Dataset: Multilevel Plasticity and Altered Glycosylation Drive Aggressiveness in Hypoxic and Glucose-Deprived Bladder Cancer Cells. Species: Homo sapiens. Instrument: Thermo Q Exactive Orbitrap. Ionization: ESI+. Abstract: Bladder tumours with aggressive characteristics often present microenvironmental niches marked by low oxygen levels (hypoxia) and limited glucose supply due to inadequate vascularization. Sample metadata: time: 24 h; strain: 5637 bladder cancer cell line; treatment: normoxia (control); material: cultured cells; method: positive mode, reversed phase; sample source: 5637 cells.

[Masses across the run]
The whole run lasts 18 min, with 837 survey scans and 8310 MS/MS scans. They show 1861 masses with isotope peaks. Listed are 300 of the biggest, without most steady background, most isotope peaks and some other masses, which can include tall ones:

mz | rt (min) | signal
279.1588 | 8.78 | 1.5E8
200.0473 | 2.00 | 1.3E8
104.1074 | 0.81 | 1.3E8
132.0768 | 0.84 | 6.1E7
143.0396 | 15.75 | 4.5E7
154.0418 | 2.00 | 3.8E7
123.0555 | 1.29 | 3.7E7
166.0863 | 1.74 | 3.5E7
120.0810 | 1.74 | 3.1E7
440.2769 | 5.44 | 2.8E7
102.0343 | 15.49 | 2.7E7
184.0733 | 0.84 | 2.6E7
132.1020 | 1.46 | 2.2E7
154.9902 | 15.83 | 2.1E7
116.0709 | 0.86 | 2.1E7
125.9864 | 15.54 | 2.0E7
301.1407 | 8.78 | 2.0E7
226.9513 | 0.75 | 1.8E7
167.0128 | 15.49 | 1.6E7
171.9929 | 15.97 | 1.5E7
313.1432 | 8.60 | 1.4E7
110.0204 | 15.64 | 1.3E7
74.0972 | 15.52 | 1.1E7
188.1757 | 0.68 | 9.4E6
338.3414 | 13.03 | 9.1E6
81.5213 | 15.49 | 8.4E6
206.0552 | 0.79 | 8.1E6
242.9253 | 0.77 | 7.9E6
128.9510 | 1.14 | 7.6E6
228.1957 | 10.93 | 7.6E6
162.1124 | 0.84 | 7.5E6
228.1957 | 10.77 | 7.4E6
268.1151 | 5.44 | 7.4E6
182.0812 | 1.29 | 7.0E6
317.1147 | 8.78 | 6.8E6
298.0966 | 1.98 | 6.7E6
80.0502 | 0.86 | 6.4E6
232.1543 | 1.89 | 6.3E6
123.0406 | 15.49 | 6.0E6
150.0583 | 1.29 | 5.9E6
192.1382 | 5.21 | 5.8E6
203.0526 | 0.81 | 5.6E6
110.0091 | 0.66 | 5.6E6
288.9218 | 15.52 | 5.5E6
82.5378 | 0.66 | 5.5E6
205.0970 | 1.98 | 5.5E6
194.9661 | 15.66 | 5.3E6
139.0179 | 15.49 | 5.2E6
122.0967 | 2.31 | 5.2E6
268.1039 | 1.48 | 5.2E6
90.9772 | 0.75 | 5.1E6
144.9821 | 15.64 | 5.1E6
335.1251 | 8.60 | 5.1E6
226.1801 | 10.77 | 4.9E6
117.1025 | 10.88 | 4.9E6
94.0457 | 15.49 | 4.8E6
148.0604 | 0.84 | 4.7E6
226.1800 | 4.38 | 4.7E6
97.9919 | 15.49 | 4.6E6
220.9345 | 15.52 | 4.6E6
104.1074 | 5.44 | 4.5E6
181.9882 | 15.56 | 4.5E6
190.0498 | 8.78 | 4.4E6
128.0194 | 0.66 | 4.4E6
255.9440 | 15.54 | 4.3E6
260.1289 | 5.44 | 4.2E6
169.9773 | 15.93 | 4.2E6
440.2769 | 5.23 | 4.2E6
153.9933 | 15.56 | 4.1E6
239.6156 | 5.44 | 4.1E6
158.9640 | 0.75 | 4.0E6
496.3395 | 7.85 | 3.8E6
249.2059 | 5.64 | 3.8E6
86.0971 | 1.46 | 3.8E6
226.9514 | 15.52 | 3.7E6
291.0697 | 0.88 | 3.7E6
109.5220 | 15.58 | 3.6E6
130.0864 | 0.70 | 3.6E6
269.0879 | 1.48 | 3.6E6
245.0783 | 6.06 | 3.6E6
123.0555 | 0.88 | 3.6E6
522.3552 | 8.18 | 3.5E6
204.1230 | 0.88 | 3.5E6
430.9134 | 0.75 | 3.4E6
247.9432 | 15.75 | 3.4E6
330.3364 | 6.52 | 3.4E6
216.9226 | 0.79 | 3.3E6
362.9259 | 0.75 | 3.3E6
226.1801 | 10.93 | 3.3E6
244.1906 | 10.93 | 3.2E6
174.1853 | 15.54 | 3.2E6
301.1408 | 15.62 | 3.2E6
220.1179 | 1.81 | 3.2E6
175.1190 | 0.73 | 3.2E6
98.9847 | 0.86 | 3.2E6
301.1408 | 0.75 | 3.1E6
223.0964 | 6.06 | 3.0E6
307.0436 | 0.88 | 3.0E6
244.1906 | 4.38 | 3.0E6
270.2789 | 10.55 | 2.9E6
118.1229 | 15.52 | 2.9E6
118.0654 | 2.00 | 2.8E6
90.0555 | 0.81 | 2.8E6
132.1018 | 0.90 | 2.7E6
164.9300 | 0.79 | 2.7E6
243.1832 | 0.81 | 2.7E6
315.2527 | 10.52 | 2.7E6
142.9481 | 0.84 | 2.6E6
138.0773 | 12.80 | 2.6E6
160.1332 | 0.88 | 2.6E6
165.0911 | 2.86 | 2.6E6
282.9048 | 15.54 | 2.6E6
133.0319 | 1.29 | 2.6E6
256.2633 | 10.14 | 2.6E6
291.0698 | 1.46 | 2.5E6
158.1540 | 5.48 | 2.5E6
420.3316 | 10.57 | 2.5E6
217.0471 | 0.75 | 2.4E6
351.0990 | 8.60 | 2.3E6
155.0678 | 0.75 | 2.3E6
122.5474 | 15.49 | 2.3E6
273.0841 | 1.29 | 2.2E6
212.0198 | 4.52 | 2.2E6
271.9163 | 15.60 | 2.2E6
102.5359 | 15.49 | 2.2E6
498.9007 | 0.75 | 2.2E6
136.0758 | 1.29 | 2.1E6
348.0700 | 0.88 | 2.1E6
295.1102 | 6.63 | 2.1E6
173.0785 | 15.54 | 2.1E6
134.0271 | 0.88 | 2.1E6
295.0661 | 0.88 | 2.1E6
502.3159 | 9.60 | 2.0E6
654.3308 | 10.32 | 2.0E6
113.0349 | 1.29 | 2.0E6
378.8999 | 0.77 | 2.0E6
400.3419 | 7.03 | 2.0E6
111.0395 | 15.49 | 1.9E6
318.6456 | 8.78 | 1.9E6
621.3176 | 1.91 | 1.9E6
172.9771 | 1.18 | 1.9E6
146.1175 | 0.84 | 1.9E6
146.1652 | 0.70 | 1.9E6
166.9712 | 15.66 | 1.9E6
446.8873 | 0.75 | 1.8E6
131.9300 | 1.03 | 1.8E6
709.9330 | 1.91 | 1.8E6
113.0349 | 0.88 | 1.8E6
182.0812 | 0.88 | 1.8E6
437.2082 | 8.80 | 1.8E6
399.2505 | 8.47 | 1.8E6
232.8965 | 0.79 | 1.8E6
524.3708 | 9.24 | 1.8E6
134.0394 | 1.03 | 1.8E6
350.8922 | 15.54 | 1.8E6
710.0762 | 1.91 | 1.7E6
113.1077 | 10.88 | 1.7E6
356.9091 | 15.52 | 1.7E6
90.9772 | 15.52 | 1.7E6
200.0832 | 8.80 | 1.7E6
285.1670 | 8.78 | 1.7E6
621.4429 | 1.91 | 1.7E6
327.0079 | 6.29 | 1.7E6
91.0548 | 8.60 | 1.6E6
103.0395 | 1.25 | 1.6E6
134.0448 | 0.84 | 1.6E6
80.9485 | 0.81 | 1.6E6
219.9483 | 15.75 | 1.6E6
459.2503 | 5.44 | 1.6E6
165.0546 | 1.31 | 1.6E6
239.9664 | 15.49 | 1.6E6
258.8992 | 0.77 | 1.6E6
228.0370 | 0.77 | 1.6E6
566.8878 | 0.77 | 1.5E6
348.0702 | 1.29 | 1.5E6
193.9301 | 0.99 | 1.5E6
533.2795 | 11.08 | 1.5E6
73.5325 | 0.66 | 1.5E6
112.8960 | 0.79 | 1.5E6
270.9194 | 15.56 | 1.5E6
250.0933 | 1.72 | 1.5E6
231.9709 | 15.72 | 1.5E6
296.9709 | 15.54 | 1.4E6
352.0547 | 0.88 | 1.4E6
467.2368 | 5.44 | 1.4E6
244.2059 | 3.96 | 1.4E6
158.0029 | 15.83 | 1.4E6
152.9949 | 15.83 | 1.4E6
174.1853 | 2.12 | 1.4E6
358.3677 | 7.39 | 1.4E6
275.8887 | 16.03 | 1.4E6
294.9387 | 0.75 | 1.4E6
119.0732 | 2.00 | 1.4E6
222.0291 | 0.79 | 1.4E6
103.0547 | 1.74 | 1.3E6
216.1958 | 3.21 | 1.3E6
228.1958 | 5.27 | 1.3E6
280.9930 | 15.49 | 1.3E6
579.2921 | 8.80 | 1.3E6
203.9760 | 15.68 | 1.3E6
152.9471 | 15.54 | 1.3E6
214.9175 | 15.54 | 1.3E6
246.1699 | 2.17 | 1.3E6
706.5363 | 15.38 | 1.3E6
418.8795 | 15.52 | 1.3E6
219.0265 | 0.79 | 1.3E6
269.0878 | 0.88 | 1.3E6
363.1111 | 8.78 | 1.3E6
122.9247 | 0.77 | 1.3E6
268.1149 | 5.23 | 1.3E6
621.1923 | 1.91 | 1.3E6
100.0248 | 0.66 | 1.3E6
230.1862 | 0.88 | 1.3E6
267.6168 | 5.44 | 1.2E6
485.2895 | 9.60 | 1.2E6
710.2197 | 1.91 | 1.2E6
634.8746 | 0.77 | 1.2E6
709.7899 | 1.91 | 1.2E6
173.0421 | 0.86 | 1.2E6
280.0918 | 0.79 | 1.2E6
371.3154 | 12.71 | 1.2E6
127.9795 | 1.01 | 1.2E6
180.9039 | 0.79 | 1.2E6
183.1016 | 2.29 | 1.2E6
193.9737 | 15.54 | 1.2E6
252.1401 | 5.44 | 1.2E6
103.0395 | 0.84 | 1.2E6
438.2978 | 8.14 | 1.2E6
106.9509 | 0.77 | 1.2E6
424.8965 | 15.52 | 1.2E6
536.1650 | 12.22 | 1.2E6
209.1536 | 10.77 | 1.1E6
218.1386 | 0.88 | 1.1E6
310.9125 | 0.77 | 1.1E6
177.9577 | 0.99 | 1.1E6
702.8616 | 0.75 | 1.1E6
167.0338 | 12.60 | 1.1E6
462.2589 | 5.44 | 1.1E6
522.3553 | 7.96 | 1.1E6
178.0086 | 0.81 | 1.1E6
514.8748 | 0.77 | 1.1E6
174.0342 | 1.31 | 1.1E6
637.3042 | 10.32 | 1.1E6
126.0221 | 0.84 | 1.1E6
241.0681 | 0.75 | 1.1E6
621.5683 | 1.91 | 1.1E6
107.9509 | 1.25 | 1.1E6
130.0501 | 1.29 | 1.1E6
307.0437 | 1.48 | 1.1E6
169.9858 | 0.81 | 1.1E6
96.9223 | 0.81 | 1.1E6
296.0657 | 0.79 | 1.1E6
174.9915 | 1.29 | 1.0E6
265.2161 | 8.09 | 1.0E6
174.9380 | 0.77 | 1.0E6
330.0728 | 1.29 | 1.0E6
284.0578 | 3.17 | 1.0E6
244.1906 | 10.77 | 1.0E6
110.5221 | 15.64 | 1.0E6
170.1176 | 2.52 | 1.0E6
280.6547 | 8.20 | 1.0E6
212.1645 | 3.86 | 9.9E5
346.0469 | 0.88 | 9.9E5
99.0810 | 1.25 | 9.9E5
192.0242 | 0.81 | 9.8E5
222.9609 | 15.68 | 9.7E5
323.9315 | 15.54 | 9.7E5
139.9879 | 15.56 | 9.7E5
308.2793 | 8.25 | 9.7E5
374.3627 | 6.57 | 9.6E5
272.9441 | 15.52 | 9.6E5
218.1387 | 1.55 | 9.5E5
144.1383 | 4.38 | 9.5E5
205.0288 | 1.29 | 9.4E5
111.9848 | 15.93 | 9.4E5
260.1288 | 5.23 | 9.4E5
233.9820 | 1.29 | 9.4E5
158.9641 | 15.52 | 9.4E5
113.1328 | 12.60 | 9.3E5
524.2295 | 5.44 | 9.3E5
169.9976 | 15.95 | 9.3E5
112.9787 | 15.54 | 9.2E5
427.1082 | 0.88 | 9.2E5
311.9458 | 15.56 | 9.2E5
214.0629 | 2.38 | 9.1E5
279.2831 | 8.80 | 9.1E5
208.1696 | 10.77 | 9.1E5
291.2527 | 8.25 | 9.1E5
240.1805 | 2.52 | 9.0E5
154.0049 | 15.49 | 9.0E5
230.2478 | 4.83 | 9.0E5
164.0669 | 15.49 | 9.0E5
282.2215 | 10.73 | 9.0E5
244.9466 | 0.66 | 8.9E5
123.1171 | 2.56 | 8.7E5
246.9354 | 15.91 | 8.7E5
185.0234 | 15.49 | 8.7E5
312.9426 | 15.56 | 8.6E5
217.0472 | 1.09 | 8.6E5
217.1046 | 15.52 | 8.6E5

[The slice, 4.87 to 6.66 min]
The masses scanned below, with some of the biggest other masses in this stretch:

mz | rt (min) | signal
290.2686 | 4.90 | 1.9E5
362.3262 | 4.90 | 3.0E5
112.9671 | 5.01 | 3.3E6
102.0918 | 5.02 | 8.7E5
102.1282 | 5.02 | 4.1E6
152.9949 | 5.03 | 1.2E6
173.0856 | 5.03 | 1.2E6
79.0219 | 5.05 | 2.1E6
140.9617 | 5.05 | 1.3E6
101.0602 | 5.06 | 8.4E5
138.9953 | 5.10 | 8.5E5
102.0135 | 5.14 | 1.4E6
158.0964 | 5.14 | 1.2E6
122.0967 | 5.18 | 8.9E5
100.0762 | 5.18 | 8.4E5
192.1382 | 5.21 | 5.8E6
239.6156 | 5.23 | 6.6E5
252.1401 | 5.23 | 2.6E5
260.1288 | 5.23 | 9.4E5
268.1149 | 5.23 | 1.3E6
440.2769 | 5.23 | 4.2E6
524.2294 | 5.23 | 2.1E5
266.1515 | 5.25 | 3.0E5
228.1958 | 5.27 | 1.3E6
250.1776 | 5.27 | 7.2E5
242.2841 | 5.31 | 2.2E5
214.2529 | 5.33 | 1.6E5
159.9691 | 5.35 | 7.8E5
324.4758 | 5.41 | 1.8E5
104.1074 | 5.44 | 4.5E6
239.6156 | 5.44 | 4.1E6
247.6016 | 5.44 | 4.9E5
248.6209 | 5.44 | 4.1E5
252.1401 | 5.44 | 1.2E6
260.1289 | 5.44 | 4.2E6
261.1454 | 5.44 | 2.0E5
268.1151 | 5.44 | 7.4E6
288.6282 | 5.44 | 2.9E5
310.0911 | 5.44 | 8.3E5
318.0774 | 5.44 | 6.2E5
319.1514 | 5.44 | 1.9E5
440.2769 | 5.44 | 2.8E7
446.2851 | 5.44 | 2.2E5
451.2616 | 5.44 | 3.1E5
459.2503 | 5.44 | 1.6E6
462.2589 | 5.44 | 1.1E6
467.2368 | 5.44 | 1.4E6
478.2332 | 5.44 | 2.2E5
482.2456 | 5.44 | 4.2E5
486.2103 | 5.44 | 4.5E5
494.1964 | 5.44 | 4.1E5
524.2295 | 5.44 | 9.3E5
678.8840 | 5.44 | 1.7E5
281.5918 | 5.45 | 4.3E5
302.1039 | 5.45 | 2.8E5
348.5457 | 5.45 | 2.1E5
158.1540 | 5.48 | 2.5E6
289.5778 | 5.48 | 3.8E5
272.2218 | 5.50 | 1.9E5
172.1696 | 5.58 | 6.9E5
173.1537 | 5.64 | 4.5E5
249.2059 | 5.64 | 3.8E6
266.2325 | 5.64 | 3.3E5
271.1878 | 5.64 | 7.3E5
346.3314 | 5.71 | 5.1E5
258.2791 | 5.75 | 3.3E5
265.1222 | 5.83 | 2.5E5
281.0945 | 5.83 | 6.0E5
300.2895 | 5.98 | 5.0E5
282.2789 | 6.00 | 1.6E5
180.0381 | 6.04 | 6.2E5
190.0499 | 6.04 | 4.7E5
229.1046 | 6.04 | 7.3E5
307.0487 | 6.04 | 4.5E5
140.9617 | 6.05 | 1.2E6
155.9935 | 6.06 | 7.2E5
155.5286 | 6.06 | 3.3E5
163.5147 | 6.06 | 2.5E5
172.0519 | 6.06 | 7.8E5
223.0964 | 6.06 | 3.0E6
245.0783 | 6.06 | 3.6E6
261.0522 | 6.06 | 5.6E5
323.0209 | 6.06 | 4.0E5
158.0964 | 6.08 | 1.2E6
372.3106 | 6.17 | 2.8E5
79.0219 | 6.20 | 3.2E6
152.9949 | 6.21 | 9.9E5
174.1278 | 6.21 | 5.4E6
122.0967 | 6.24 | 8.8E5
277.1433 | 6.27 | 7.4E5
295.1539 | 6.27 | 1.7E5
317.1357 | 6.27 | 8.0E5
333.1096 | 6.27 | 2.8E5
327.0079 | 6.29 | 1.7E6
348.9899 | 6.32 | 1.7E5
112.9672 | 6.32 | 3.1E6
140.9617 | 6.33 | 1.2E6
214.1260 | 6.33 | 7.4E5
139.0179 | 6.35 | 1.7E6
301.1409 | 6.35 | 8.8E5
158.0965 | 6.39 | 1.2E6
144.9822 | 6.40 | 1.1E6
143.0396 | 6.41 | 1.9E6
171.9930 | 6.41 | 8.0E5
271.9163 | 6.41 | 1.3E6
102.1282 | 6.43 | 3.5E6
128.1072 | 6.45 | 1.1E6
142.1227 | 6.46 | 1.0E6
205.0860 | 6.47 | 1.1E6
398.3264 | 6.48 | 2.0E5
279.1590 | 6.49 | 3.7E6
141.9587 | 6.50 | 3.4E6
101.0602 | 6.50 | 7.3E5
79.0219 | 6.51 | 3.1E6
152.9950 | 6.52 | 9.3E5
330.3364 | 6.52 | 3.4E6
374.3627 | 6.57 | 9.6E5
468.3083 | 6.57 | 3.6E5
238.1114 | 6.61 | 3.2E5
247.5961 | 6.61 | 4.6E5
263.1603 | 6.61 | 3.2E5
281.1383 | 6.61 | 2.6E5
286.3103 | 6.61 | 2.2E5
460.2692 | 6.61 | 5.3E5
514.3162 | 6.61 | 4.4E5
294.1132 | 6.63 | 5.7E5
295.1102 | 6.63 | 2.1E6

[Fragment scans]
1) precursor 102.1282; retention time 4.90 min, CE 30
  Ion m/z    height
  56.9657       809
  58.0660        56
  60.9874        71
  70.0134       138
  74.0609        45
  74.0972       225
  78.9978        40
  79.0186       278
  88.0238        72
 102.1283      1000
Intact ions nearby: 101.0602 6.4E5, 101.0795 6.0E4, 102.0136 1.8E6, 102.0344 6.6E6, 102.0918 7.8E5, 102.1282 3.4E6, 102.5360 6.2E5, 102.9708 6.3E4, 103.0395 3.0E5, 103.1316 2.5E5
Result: Ion formula probably C6H16N+. This spectrum alone may not be enough to confirm it. The spectrum may be mixed.

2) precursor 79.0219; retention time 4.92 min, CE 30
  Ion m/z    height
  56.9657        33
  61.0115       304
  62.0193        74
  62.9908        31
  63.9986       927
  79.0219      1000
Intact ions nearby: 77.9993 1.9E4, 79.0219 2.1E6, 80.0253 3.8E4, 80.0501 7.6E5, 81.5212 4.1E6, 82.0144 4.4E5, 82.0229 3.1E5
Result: Ion formula probably C2H7OS+.
Possible structures for C2H6OS [M+H]+ (probability): 0.41 Dimethyl sulfoxide, C[S+](C)[O-]; 0.04 2-Mercaptoethanol, OCCS; 0.55 none of these
Peak formulas, by exact mass: 61.0115: C2H5S+ (H2O lost); 79.0219: C2H7OS+ precursor

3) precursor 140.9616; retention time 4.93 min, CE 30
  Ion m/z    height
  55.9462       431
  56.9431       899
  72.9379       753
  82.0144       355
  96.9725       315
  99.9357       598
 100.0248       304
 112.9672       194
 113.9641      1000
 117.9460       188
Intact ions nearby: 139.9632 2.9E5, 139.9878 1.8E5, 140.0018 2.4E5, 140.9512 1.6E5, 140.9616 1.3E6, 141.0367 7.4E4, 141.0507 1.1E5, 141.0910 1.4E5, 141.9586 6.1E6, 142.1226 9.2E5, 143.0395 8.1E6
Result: Likely inorganic or metal-containing ion.

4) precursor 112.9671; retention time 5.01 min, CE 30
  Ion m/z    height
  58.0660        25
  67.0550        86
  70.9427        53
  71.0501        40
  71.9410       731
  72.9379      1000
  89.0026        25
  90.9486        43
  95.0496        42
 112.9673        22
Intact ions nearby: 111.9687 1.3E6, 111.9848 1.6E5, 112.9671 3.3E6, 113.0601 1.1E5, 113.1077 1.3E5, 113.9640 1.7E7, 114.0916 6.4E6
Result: Likely inorganic or metal-containing ion.

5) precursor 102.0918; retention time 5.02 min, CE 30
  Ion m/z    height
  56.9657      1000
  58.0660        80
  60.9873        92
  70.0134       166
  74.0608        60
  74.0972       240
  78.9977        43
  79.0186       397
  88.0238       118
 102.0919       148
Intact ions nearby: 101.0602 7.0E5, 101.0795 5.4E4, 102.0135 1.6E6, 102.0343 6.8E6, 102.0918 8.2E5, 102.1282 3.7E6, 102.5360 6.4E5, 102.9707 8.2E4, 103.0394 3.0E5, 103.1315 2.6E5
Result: Ion formula probably C5H12NO+. This spectrum alone may not be enough to confirm it. Much of the strong signal is not assigned to this ion. The spectrum may be mixed.

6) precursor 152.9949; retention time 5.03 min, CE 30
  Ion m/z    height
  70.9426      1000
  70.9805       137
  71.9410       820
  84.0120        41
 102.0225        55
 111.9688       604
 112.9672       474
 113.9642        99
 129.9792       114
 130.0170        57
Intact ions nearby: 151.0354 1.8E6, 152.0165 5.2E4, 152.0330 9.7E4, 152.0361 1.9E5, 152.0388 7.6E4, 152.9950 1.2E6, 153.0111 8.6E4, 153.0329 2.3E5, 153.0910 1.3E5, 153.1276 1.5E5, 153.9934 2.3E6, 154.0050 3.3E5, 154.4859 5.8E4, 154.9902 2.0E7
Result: Likely inorganic or metal-containing ion.

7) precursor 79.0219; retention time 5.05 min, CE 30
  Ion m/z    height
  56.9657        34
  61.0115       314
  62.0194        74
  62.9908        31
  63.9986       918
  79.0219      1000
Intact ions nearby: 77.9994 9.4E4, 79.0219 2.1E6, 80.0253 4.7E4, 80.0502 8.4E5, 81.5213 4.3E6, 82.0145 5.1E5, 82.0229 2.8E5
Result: Ion formula probably C2H7OS+.
Possible structures for C2H6OS [M+H]+ (probability): 0.41 Dimethyl sulfoxide, C[S+](C)[O-]; 0.04 2-Mercaptoethanol, OCCS; 0.55 none of these
Peak formulas, by exact mass: 61.0115: C2H5S+ (H2O lost); 79.0219: C2H7OS+ precursor

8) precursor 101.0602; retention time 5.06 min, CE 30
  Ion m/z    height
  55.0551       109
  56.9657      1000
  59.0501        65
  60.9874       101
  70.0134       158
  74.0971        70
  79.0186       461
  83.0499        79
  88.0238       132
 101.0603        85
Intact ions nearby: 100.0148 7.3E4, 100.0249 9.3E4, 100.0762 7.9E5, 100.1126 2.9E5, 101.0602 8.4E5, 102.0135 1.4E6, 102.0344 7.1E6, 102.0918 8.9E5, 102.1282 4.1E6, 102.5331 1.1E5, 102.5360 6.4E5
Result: Likely formula C5H8O2 ([M+H]+, ion C5H9O2+). Much of the strong signal is not assigned to this ion.

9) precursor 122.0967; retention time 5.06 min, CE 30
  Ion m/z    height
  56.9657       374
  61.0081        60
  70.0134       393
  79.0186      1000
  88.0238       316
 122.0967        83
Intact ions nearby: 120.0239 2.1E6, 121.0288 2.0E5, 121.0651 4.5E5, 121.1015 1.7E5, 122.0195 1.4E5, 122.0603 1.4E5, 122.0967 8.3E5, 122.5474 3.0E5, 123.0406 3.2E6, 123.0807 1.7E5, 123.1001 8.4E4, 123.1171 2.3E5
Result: Ion formula probably C8H12N+. This spectrum alone may not be enough to confirm it. Much of the strong signal is not assigned to this ion.

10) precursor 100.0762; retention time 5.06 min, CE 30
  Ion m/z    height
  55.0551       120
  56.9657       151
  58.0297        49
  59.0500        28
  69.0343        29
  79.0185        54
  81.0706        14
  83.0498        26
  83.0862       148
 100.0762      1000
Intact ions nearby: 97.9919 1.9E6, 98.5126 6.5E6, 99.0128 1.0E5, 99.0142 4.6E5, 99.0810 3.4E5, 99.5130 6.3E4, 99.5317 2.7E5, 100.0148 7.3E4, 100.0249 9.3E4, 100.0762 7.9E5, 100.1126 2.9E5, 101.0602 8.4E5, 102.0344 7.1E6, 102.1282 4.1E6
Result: Ion formula probably C5H10NO+. The spectrum may be mixed.

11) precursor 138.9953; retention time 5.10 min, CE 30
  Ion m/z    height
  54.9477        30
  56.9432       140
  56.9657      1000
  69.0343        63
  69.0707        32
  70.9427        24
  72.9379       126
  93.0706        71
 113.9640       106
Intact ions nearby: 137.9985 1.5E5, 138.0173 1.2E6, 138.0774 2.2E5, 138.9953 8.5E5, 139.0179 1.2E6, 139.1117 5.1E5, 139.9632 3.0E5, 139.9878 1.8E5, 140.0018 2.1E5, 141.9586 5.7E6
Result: Likely inorganic or metal-containing ion. The spectrum may be mixed.

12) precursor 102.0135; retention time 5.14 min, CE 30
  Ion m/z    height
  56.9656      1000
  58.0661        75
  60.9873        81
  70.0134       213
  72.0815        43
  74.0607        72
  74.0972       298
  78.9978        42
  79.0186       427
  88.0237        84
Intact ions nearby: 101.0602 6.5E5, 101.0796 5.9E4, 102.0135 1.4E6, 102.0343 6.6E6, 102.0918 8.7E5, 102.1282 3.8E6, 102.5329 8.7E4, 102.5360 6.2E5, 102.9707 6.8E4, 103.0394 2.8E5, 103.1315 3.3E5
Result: Unknown. The spectrum may be mixed.

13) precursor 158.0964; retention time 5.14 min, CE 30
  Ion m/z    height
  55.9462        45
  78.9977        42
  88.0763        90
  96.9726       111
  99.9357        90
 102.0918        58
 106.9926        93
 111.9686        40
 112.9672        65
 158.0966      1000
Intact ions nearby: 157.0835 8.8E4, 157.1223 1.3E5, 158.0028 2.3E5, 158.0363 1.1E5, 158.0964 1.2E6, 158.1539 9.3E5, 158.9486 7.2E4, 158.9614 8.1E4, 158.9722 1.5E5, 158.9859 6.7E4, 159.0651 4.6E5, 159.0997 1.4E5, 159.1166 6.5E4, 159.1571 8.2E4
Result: The ion is C11H12N+. Possibly formed in the source. The spectrum may be mixed.

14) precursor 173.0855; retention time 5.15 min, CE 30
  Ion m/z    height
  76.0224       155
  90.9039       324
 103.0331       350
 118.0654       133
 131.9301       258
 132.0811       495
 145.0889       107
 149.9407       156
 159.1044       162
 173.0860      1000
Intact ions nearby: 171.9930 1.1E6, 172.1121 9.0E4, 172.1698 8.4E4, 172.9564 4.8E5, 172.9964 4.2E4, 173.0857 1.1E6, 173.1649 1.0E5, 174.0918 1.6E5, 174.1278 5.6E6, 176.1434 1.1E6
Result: Ion formula probably C6H13N4S+.

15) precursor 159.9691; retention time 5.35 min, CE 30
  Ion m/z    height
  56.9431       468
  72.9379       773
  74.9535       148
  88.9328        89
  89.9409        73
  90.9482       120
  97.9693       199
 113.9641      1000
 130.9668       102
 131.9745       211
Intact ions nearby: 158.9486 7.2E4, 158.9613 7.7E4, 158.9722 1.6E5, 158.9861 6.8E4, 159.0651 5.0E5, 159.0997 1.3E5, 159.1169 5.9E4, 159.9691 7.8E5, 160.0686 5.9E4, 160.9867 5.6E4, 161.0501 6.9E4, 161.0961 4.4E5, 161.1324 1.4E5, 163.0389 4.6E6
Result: Likely inorganic or metal-containing ion.

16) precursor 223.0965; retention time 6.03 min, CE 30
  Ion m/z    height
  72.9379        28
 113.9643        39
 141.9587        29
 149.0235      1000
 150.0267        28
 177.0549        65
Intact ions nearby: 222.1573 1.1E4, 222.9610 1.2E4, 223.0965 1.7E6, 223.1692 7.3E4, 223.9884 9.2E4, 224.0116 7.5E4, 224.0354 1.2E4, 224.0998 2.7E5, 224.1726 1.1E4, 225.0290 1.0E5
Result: [M+H]+ of C12H14O4: Diethyl phthalate, CCOC(=O)c1ccccc1C(=O)OCC.
Possible structures for C12H14O4 [M+H]+ (probability): 0.94 Diethyl phthalate, CCOC(=O)c1ccccc1C(=O)OCC; 0.06 none of these
Peak formulas, by exact mass: 149.0235: C8H5O3+ (C4H10O lost); 177.0549: C10H9O3+ (C2H6O lost)

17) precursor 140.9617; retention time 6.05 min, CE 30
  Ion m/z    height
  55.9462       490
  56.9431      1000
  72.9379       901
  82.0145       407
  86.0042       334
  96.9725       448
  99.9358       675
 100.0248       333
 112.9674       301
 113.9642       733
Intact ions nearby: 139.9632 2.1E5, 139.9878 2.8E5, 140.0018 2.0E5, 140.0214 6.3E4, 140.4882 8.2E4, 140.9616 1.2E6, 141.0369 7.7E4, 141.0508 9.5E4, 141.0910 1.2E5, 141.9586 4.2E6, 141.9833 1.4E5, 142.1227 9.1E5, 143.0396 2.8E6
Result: Likely inorganic or metal-containing ion.

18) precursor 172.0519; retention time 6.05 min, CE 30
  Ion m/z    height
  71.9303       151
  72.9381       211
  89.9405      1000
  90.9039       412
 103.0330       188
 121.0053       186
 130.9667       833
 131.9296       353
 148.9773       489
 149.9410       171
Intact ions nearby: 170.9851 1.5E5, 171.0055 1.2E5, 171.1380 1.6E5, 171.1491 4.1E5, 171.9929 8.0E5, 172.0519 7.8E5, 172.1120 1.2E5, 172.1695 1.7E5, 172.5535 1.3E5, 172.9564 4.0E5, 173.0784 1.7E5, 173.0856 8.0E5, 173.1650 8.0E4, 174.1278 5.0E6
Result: Likely multiply charged ion. Another ion of the same compound would help confirm this. The spectrum may be mixed.

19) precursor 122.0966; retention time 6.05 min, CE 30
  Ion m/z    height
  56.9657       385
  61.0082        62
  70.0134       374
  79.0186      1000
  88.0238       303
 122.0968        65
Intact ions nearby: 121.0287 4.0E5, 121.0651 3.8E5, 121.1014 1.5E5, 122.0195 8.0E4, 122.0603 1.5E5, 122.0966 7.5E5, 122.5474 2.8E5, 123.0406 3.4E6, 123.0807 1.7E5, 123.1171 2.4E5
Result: Ion formula probably C8H12N+. This spectrum alone may not be enough to confirm it. Much of the strong signal is not assigned to this ion.

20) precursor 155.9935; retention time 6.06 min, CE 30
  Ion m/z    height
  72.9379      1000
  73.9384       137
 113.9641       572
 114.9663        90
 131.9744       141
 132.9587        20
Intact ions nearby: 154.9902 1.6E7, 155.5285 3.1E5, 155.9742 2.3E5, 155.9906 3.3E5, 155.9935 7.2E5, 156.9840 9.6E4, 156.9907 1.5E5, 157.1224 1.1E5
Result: Likely inorganic or metal-containing ion. The spectrum may be mixed.

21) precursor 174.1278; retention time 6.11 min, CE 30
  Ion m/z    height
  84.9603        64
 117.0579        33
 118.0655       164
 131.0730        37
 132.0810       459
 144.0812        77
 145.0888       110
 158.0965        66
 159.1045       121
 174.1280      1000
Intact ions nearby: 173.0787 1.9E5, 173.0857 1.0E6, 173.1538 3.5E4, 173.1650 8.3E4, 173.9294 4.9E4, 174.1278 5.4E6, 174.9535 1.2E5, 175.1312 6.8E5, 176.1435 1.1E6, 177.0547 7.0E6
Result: [M+H]+ of C12H15N, probably 2,2,4-Trimethyl-1,2-dihydroquinoline, CC1=CC(C)(C)Nc2ccccc21.
Possible structures for C12H15N [M+H]+ (probability): 0.88 2,2,4-Trimethyl-1,2-dihydroquinoline, CC1=CC(C)(C)Nc2ccccc21; 0.12 none of these
Peak formulas, by exact mass: 118.0655: C8H8N+ (C4H8 lost); 132.0810: C9H10N+ (C3H6 lost); 144.0812: C10H10N+ (C2H6 lost); 145.0888: C10H11N+•; 158.0965: C11H12N+ (CH4 lost); 159.1045: C11H13N+•; 174.1280: C12H16N+ precursor

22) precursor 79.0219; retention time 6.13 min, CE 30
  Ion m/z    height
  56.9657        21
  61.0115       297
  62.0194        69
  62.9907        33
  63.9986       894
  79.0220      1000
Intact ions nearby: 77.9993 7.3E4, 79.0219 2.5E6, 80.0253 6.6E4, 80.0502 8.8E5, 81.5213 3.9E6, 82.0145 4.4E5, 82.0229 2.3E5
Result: Ion formula probably C2H7OS+.
Possible structures for C2H6OS [M+H]+ (probability): 0.41 Dimethyl sulfoxide, C[S+](C)[O-]; 0.04 2-Mercaptoethanol, OCCS; 0.55 none of these
Peak formulas, by exact mass: 61.0115: C2H5S+ (H2O lost); 79.0220: C2H7OS+ precursor

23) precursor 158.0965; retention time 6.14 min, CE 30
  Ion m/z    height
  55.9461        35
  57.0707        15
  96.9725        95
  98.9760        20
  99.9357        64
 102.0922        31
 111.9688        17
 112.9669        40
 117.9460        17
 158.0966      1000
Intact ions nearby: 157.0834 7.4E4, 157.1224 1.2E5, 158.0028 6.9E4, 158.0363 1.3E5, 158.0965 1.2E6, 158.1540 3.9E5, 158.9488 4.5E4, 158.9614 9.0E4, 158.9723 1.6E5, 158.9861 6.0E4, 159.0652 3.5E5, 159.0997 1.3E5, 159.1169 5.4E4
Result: The ion is C11H12N+. Possibly formed in the source.

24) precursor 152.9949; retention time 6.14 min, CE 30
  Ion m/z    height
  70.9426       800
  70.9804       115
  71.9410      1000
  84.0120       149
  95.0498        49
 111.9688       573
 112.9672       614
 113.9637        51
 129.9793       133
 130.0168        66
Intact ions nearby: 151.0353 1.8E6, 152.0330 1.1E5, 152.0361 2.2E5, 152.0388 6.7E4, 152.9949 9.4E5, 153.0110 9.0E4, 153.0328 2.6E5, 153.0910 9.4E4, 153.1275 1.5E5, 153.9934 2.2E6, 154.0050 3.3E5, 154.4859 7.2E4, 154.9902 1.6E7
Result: Likely inorganic or metal-containing ion.

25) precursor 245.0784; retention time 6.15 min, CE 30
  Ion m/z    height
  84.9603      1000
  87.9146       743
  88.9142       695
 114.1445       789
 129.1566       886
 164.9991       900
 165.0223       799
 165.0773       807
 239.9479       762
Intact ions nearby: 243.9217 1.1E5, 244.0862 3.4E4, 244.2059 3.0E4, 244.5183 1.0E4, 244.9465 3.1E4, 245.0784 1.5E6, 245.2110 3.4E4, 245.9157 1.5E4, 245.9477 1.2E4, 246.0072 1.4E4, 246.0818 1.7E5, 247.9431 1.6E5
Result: Appears at about the same time as scan 16, and the two masses fit one molecule, C12H14O4, as [M+H]+ there and [M+Na]+ here. So this ion is probably C12H14NaO4+.

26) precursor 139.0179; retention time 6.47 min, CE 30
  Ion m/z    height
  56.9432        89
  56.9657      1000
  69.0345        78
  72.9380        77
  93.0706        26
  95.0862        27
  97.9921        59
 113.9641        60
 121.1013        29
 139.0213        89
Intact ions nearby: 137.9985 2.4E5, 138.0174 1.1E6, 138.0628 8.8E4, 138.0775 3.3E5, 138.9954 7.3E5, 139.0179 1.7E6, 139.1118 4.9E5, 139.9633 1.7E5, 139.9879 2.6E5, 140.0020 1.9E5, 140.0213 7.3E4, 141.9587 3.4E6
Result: Likely inorganic or metal-containing ion.

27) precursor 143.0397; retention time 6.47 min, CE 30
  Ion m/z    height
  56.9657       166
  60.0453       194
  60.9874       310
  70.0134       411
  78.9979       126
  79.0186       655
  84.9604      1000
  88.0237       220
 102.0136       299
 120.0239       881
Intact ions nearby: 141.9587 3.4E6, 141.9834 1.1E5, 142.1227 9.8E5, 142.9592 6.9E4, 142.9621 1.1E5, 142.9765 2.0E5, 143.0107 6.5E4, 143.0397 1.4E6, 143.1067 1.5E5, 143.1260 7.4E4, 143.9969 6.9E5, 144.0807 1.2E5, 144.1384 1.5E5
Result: No annotation.

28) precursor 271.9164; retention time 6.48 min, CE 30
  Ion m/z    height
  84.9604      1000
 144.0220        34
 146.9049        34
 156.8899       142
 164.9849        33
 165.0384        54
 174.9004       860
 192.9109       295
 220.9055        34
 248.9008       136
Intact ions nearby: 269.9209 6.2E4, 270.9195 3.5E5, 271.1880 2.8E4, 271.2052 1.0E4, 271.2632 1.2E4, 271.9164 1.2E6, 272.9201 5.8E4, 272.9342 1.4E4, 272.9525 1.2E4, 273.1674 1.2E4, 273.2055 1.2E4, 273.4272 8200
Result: Likely inorganic or metal-containing ion.

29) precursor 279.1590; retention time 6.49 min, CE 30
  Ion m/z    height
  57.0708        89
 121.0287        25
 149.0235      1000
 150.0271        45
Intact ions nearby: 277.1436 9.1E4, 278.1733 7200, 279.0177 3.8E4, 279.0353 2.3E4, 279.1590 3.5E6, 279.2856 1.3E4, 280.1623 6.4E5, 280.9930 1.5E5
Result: [M+H]+ of C16H22O4; a weak lead is Dibutyl phthalate, CCCCOC(=O)c1ccccc1C(=O)OCCCC or something close to it.
Peak formulas, by exact mass: 57.0708: C4H9+; 149.0235: C8H5O3+ (C8H18O lost)

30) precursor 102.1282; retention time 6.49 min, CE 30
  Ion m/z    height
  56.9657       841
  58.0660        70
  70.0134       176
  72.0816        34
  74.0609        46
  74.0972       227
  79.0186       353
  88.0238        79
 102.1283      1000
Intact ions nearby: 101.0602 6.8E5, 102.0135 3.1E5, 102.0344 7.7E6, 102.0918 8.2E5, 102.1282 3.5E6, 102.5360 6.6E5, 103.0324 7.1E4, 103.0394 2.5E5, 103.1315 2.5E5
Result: Ion formula probably C6H16N+. This spectrum alone may not be enough to confirm it. The spectrum may be mixed.

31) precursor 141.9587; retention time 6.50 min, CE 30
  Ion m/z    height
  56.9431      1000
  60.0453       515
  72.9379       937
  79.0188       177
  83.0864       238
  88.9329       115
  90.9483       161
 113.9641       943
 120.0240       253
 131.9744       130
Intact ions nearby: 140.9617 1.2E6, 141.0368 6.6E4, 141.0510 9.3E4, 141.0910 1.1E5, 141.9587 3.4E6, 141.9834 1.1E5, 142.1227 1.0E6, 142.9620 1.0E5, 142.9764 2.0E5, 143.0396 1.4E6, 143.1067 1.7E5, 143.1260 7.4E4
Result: Likely inorganic or metal-containing ion.

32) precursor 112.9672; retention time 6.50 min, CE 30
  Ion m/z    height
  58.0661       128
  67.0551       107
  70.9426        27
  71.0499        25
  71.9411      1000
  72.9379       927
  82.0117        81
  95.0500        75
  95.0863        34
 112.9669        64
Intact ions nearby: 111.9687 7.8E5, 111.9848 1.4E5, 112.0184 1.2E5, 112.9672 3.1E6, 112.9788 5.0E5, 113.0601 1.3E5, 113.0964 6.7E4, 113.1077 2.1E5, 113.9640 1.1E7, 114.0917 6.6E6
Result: Likely inorganic or metal-containing ion.

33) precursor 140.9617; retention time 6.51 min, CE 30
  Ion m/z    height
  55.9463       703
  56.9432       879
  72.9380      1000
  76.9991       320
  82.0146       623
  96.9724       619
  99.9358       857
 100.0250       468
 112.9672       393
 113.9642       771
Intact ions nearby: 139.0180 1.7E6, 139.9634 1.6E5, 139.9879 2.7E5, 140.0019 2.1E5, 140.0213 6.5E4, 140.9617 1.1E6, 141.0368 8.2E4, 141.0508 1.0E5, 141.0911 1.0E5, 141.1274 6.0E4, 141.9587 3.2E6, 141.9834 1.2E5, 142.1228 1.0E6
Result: Likely inorganic or metal-containing ion.

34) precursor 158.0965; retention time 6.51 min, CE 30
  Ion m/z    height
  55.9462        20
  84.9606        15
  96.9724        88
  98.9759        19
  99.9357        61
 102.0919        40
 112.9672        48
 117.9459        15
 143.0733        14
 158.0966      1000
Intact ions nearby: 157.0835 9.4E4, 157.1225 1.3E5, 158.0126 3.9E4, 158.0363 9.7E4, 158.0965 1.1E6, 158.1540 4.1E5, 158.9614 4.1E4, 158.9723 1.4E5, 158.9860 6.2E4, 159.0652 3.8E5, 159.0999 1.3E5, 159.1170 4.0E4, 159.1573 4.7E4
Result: Ion formula probably C11H12N+. Possibly formed in the source.

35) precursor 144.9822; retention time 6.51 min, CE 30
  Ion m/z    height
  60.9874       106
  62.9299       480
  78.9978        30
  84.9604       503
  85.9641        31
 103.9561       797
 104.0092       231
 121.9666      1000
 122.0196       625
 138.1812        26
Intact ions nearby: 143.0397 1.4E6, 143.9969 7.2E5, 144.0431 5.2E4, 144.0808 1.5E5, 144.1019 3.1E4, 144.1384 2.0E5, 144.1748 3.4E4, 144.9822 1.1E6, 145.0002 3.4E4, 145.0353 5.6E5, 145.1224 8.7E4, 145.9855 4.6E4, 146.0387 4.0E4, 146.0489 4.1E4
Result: Likely inorganic or metal-containing ion. This scan alone may not settle the call.

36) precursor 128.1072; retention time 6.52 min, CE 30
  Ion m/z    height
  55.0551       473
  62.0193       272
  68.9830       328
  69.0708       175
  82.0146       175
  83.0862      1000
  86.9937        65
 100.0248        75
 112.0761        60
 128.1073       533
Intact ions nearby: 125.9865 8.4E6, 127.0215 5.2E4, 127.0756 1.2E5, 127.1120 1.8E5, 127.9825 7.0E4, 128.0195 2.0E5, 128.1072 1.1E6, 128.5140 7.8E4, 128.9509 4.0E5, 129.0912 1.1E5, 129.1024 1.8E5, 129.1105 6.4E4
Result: Ion formula probably C7H14NO+.
Peak formulas, by exact mass: 55.0551: C4H7+ (C3H7NO lost); 69.0708: C5H9+ (C2H5NO lost); 83.0862: C6H11+ (CH3NO lost); 112.0761: C6H10NO+ (CH4 lost); 128.1073: C7H14NO+ precursor

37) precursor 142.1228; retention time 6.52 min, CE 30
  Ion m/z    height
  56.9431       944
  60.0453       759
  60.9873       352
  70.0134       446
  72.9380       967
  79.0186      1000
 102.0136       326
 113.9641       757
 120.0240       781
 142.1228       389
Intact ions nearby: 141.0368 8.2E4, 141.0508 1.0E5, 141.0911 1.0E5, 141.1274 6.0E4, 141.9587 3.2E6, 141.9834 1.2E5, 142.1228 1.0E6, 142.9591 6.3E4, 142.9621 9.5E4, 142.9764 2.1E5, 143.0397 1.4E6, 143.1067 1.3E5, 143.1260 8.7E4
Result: Ion formula probably C8H16NO+. This scan alone may not settle the call. Much of the strong signal is not assigned to this ion. The spectrum may be mixed.

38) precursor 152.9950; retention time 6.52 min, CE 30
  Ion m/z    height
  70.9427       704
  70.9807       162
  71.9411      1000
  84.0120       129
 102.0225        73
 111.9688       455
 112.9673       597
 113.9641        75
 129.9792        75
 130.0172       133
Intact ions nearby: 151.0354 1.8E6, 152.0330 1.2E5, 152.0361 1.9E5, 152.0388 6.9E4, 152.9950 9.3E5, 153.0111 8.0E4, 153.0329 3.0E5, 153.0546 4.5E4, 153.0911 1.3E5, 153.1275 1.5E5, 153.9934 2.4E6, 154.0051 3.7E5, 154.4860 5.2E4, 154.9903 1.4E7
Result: Likely inorganic or metal-containing ion.

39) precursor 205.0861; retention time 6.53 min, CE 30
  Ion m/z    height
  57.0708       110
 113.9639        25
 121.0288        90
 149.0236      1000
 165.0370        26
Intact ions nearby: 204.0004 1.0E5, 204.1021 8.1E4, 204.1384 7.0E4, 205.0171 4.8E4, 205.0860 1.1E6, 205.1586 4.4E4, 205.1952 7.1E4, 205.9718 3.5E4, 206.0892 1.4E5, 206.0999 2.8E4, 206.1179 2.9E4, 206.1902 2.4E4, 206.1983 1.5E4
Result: [M+H-H2O]+ of C12H14O4; probably Monobutyl phthalate, CCCCOC(=O)c1ccccc1C(=O)O or a near isomer. Likely class: Benzene and substituted derivatives.
Possible structures for C12H14O4 [M+H-H2O]+ (probability): 0.48 Monobutyl phthalate, CCCCOC(=O)c1ccccc1C(=O)O; 0.52 none of these
Peak formulas, by exact mass: 57.0708: C4H9+ (C8H4O3 lost); 121.0288: C7H5O2+ (C5H8O lost); 149.0236: C8H5O3+ (C4H8 lost)

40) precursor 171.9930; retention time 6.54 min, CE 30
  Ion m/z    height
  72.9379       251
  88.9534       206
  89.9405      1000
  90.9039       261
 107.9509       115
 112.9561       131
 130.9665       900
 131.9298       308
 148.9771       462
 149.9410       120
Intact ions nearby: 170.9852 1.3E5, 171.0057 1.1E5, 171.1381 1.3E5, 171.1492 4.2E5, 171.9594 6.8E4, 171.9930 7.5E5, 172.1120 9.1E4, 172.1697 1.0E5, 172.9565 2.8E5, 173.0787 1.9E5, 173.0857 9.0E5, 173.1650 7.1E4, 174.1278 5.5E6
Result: Likely inorganic or metal-containing ion.

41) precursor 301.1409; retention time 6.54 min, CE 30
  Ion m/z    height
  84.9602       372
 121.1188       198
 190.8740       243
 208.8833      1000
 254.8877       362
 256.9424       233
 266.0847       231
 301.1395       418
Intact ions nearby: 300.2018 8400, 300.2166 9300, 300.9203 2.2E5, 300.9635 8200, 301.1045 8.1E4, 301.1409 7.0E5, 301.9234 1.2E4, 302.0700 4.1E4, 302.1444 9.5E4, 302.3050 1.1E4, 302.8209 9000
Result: The ion is C16H22NaO4+. Another ion of the same compound would help confirm this. Much of the strong signal is not assigned to this ion.

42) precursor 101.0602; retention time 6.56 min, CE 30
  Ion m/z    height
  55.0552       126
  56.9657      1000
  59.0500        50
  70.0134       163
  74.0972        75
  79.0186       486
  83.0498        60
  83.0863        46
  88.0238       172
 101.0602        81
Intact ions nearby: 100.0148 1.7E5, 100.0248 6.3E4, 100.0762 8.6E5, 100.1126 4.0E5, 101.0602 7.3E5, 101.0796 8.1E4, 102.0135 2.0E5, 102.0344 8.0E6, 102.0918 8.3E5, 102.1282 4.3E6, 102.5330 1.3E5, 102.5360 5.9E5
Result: Likely formula C5H8O2 ([M+H]+, ion C5H9O2+). Much of the strong signal is not assigned to this ion.

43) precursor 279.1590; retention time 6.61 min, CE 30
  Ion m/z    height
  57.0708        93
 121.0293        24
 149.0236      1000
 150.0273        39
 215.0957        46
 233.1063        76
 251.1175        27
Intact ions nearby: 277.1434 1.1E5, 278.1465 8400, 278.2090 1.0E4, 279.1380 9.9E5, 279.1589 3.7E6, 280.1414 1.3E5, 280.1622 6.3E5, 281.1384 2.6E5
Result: [M+H]+ of C16H22O4; a weak lead is Dibutyl phthalate, CCCCOC(=O)c1ccccc1C(=O)OCCCC or something close to it.
Peak formulas, by exact mass: 57.0708: C4H9+; 149.0236: C8H5O3+ (C8H18O lost)

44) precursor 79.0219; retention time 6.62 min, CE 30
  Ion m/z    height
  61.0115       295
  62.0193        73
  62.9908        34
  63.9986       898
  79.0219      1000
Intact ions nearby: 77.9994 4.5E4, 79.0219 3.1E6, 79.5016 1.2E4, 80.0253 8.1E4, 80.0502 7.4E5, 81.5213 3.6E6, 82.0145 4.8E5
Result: Ion formula probably C2H7OS+.
Possible structures for C2H6OS [M+H]+ (probability): 0.41 Dimethyl sulfoxide, C[S+](C)[O-]; 0.04 2-Mercaptoethanol, OCCS; 0.55 none of these
Peak formulas, by exact mass: 61.0115: C2H5S+ (H2O lost); 79.0219: C2H7OS+ precursor

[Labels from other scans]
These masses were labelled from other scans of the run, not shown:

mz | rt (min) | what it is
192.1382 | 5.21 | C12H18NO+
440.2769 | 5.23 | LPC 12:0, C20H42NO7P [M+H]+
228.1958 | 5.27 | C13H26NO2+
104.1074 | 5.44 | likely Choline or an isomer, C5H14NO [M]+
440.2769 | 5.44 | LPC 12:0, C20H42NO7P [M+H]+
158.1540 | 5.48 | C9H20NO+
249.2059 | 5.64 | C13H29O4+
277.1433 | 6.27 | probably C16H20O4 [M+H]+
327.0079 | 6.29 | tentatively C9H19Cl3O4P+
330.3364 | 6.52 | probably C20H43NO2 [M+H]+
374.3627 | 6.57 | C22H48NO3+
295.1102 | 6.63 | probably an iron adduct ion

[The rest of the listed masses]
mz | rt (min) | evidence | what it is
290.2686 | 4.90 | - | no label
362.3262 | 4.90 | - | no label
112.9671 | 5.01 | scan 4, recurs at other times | probably an inorganic or metal-containing ion (perhaps background, or a peak's tail)
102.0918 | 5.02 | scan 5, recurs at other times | tentatively C5H12NO+ (the spectrum may be mixed) (perhaps background, or a peak's tail)
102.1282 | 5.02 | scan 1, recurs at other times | tentatively C6H16N+ (the spectrum may be mixed) (perhaps background, or a peak's tail)
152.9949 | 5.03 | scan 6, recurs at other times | probably an inorganic or metal-containing ion (perhaps background, or a peak's tail)
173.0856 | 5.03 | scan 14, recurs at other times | tentatively C6H13N4S+ (perhaps background, or a peak's tail)
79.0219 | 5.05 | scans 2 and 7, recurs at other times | tentatively C2H7OS+ (perhaps background, or a peak's tail)
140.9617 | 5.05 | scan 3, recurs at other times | probably an inorganic or metal-containing ion (perhaps background, or a peak's tail)
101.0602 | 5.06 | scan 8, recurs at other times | probably C5H8O2 [M+H]+ (the spectrum may be mixed) (perhaps background, or a peak's tail)
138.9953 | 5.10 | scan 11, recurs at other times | probably an inorganic or metal-containing ion (perhaps background, or a peak's tail)
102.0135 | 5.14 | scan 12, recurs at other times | no label (perhaps background, or a peak's tail)
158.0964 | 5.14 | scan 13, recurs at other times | probably C11H12N+ (the spectrum may be mixed) (perhaps background, or a peak's tail)
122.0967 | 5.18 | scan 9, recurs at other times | tentatively C8H12N+ (the spectrum may be mixed) (perhaps background, or a peak's tail)
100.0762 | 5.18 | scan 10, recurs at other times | tentatively C5H10NO+ (the spectrum may be mixed) (perhaps background, or a peak's tail)
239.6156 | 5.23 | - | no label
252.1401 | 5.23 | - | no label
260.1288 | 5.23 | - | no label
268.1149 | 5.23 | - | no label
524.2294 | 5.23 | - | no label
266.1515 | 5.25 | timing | probably [M+K]+ of the molecule that gives 228.1958 (C13H25NO2)
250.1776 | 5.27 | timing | probably [M+Na]+ of the molecule that gives 228.1958 (C13H25NO2)
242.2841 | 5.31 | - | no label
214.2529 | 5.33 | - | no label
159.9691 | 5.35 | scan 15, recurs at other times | probably an inorganic or metal-containing ion (perhaps background, or a peak's tail)
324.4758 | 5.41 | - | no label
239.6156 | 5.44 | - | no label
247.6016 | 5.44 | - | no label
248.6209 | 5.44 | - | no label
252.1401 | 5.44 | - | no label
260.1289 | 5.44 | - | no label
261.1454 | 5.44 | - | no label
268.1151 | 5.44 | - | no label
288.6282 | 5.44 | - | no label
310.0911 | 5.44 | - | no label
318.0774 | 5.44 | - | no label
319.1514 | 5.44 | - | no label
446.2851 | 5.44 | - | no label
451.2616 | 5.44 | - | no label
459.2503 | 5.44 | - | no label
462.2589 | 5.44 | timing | probably [M+Na]+ of the molecule that gives 440.2769 (LPC 12:0)
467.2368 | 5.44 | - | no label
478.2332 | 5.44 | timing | probably [M+K]+ of the molecule that gives 440.2769 (LPC 12:0)
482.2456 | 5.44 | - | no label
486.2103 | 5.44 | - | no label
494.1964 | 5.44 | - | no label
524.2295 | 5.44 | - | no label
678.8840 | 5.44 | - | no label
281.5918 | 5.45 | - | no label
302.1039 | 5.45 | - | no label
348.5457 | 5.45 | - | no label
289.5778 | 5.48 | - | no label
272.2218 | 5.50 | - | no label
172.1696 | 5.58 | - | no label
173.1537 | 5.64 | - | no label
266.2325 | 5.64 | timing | probably [M+NH4]+ of the molecule that gives 249.2059 (C13H28O4)
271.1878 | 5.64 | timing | probably [M+Na]+ of the molecule that gives 249.2059 (C13H28O4)
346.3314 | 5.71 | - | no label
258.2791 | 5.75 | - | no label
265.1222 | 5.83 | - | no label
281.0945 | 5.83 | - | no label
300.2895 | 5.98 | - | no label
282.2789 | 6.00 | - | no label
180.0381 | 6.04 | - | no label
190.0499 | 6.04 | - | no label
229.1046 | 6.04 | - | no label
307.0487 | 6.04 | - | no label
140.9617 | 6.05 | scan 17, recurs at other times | probably an inorganic or metal-containing ion (perhaps background, or a peak's tail)
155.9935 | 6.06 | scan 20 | probably an inorganic or metal-containing ion
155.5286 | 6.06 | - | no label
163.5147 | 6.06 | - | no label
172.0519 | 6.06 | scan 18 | probably a multiply charged ion
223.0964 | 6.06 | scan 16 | Diethyl phthalate, C12H14O4 [M+H]+, usually a lab contaminant
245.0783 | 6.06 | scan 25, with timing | probably [M+Na]+ of the molecule that gives 223.0964 (Diethyl phthalate), usually a lab contaminant
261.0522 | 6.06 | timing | probably [M+K]+ of the molecule that gives 223.0964 (Diethyl phthalate), usually a lab contaminant
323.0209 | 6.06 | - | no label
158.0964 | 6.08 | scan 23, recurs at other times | probably C11H12N+ (perhaps background, or a peak's tail)
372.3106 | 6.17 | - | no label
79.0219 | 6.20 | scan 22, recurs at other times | tentatively C2H7OS+ (perhaps background, or a peak's tail)
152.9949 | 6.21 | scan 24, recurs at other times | probably an inorganic or metal-containing ion (perhaps background, or a peak's tail)
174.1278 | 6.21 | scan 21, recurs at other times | likely 2,2,4-Trimethyl-1,2-dihydroquinoline, C12H15N [M+H]+, usually a lab contaminant (perhaps background, or a peak's tail)
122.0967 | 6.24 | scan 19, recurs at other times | tentatively C8H12N+ (the spectrum may be mixed) (perhaps background, or a peak's tail)
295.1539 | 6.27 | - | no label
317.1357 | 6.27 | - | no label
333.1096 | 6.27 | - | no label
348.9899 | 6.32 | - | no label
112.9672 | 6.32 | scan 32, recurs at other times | probably an inorganic or metal-containing ion (perhaps background, or a peak's tail)
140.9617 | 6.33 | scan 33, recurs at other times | probably an inorganic or metal-containing ion (perhaps background, or a peak's tail)
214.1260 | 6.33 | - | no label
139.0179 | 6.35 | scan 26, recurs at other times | probably an inorganic or metal-containing ion (perhaps background, or a peak's tail)
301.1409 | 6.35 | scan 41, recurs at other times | probably C16H22NaO4+ (the spectrum may be mixed) (perhaps background, or a peak's tail)
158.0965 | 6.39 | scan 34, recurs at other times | tentatively C11H12N+ (perhaps background, or a peak's tail)
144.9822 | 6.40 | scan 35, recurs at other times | probably an inorganic or metal-containing ion (perhaps background, or a peak's tail)
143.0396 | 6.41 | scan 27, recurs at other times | no label (perhaps background, or a peak's tail)
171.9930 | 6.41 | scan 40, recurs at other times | probably an inorganic or metal-containing ion (perhaps background, or a peak's tail)
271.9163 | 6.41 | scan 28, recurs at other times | probably an inorganic or metal-containing ion (perhaps background, or a peak's tail)
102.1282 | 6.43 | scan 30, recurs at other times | tentatively C6H16N+ (the spectrum may be mixed) (perhaps background, or a peak's tail)
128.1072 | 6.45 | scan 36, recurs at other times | tentatively C7H14NO+ (perhaps background, or a peak's tail)
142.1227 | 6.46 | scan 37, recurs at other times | tentatively C8H16NO+ (the spectrum may be mixed) (perhaps background, or a peak's tail)
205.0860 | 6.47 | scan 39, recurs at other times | likely Monobutyl phthalate or an isomer, C12H14O4 [M+H-H2O]+, usually a lab contaminant (perhaps background, or a peak's tail)
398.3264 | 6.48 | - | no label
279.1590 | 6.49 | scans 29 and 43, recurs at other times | tentatively Dibutyl phthalate or an isomer, C16H22O4 [M+H]+, usually a lab contaminant (perhaps background, or a peak's tail)
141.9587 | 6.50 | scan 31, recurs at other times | probably an inorganic or metal-containing ion (perhaps background, or a peak's tail)
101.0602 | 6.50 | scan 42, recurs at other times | probably C5H8O2 [M+H]+ (the spectrum may be mixed) (perhaps background, or a peak's tail)
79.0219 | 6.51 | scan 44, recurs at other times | tentatively C2H7OS+ (perhaps background, or a peak's tail)
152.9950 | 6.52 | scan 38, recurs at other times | probably an inorganic or metal-containing ion (perhaps background, or a peak's tail)
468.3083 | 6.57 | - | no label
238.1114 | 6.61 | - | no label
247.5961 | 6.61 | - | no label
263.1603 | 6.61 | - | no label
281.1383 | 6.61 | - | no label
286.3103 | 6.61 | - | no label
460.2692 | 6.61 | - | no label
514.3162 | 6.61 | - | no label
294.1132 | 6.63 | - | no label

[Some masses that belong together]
- At 5.27 min, 3 masses probably come from one molecule, C13H25NO2: 228.1958 [M+H]+, 250.1776 [M+Na]+ and 266.1515 [M+K]+.
- At 5.44 min, 3 masses probably come from one molecule, LPC 12:0 (C20H42NO7P): 440.2769 [M+H]+, 462.2589 [M+Na]+ and 478.2332 [M+K]+.
- At 5.64 min, 3 masses probably come from one molecule, C13H28O4: 249.2059 [M+H]+, 271.1878 [M+Na]+ and 266.2325 [M+NH4]+.
- At 6.06 min, 3 masses probably come from one molecule, Diethyl phthalate (C12H14O4), usually a lab contaminant: 223.0964 [M+H]+, 245.0783 [M+Na]+ and 261.0522 [M+K]+.